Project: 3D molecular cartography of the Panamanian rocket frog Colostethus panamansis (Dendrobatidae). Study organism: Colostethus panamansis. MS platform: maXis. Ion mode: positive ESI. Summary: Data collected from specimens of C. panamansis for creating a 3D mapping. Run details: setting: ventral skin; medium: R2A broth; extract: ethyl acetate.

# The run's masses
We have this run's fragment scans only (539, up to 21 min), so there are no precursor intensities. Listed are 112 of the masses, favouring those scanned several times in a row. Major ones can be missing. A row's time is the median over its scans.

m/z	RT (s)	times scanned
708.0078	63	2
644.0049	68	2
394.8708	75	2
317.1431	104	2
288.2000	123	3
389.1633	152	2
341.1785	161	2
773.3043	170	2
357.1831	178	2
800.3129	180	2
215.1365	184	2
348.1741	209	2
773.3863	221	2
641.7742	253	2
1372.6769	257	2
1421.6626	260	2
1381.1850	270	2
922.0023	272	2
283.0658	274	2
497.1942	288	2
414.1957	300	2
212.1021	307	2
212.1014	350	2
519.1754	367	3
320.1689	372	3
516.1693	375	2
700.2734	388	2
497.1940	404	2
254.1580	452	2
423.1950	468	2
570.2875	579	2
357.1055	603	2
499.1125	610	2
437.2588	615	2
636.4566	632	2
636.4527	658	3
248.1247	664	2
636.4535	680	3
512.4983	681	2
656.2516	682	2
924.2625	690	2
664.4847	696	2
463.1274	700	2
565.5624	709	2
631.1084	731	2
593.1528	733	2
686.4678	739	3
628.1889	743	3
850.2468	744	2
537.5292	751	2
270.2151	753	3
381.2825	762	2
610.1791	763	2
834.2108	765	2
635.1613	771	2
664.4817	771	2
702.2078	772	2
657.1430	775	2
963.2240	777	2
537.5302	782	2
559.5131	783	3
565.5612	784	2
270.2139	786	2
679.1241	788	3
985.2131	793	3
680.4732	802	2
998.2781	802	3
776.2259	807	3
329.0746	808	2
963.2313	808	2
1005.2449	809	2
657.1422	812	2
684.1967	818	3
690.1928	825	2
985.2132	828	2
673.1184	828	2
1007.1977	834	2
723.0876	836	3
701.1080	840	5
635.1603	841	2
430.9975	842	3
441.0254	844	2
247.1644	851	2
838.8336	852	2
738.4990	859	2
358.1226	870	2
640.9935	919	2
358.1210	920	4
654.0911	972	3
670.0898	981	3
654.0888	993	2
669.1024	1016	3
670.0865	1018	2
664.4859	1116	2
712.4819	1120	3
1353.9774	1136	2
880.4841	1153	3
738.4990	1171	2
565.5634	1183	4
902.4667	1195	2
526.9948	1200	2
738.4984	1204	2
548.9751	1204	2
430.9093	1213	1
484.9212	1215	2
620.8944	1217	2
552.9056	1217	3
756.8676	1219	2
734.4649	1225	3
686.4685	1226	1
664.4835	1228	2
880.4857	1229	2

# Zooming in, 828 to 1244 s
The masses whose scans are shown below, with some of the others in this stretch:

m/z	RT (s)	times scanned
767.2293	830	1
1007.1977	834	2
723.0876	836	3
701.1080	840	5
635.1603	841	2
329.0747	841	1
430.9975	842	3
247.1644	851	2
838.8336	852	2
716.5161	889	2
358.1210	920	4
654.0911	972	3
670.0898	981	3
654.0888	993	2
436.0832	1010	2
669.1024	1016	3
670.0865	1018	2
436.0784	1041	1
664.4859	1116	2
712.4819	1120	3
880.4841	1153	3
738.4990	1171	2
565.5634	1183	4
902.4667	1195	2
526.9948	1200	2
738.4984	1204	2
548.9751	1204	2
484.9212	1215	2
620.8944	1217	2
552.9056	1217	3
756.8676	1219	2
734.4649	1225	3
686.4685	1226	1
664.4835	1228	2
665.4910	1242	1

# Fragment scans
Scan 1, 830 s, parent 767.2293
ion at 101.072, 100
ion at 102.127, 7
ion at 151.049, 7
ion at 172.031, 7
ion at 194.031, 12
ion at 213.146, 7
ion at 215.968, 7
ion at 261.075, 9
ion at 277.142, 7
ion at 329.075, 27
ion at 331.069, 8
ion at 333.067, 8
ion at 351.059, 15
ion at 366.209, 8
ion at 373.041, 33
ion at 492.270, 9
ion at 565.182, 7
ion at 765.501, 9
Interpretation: Fragments with one fitting formula: 102.127 C6H16N+, 101.072 C4H9N2O+.

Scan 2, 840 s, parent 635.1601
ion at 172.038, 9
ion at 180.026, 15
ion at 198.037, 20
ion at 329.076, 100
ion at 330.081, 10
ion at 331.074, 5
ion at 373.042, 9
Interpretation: Formula candidates: C27H32NaO16+ 0.19.

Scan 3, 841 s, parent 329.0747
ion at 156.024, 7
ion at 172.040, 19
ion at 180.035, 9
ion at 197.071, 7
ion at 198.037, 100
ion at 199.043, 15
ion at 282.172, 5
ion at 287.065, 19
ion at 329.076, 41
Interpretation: Neutral losses: C2H2O to 287.065. Formula candidates: C12H17N4O3S2+ 0.14.

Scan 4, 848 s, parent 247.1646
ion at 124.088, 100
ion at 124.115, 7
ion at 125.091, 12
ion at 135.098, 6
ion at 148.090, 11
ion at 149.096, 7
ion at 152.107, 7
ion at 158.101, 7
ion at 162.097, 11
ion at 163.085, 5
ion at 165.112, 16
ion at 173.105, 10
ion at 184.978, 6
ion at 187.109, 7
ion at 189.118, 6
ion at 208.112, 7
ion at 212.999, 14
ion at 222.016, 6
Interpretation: Best ion formula, uncertain: C12H19N6+. A better scan would help confirm this.
Assigned peaks:
- 165.112 = C8H13N4+ (C4H6N2 lost)
- 124.088 = C6H10N3+

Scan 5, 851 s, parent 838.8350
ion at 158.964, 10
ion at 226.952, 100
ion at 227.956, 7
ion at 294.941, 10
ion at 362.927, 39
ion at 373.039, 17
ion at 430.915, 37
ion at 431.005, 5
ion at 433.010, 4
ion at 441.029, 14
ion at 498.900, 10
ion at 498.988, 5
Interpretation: Reads as salt cluster ion.

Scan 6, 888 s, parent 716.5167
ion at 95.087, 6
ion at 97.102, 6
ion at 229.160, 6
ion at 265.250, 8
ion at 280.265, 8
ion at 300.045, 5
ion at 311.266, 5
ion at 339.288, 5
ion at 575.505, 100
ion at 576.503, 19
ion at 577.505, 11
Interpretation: Best ion formula, uncertain: C39H75NO8P+. Class: Glycerophospholipids.
Assigned peaks:
- 575.505 = C37H67O4+
- 339.288 = C21H39O3+
- 280.265 = C18H34NO+
- 265.250 = C18H33O+
- 229.160 = C16H21O+
- 97.102 = C7H13+
- 95.087 = C7H11+

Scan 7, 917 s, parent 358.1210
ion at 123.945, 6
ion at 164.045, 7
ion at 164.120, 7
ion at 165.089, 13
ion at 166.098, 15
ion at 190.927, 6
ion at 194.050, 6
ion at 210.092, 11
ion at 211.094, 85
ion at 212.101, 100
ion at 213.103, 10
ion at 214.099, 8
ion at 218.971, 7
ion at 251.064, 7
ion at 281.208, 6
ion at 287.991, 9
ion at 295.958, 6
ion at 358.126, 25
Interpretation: Formula candidates: C16H19F3N3OS+ 0.27; C18H17FN3O4+ 0.18.

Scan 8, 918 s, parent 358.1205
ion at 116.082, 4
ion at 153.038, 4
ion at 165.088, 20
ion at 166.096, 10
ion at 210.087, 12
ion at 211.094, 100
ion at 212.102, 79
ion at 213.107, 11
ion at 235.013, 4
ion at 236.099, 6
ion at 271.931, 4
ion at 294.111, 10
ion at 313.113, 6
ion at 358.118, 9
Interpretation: Formula candidates: C18H17FN3O4+ 0.26.

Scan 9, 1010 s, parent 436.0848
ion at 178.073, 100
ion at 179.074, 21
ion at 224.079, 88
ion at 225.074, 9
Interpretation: Formula candidates: C15H22N3O8S2+ 0.11.

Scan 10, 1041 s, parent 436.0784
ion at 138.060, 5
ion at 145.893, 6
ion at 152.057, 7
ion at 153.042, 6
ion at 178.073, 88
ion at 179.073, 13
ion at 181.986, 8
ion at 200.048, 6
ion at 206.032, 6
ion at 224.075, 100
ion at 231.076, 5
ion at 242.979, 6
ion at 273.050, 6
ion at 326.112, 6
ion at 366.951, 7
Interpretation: Formula candidates: C12H24NO12P2+ 0.24; C12H22NO14S+ 0.08.

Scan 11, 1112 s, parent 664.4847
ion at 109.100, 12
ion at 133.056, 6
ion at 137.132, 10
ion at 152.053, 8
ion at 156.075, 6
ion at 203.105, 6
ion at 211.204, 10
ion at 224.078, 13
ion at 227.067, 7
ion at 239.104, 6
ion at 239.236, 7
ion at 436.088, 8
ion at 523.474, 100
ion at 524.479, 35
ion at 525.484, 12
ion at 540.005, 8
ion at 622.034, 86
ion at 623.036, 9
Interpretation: Best ion formula, uncertain: C35H71NO8P+. A better scan would help confirm this.
Assigned peaks:
- 523.474 = C33H63O4+
- 239.236 = C16H31O+
- 227.067 = C7H16O6P+
- 211.204 = C14H27O+
- 203.105 = C13H15O2+
- 137.132 = C10H17+
- 109.100 = C8H13+

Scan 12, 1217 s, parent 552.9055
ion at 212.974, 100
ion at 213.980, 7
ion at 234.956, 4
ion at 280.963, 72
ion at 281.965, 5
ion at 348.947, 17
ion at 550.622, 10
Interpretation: Reads as inorganic or metal-containing ion.

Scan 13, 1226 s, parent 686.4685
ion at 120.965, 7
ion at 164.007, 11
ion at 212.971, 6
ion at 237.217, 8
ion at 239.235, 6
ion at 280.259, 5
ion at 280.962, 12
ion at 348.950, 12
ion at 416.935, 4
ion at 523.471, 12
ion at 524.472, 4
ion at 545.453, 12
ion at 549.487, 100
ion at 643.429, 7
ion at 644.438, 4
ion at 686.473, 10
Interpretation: Best ion formula, uncertain: C35H70NNaO8P+. This ion alone may not settle the call.
Assigned peaks:
- 686.473 = C35H70NNaO8P+ (precursor)
- 643.429 = C33H65NaO8P+ (C2H5N lost)
- 549.487 = C33H66NaO4+
- 545.453 = C33H62NaO4+
- 280.259 = C16H35NNaO+
- 239.235 = C16H31O+
- 237.217 = C14H30NaO+
- 164.007 = C2H8NNaO4P+

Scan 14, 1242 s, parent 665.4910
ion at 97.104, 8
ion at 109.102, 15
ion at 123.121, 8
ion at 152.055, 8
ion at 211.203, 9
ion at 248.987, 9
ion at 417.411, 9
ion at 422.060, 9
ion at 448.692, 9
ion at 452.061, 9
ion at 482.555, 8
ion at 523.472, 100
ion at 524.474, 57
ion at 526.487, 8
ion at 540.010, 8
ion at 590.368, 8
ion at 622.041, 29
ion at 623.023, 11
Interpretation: Neutral losses: C2H8NO4P to 524.474. Fragments with one fitting formula: 109.102 C8H13+.

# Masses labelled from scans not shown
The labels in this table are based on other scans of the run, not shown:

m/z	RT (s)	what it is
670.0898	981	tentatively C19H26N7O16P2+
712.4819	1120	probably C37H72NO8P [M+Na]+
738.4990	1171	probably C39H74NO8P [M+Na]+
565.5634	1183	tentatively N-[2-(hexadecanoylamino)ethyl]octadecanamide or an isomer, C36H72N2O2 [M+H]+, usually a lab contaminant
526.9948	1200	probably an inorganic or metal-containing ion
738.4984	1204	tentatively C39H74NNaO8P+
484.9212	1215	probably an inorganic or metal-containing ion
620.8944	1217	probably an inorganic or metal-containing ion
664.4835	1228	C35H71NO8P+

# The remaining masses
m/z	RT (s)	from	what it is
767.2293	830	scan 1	no label
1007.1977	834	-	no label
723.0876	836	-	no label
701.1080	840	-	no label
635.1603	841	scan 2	no label
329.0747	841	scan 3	no label
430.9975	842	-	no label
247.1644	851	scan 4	tentatively C12H19N6+
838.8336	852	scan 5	probably a salt cluster ion
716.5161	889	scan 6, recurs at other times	tentatively C39H75NO8P+ (perhaps background, or a peak's tail)
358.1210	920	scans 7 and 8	no label
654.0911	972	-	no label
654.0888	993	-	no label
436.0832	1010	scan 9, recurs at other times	no label (perhaps background, or a peak's tail)
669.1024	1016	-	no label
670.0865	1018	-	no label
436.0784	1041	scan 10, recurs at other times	no label (perhaps background, or a peak's tail)
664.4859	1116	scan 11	tentatively C35H71NO8P+
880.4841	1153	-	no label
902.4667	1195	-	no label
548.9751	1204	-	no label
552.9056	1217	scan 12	probably an inorganic or metal-containing ion
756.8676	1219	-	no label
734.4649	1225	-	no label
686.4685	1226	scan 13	tentatively C35H70NNaO8P+
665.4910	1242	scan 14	no label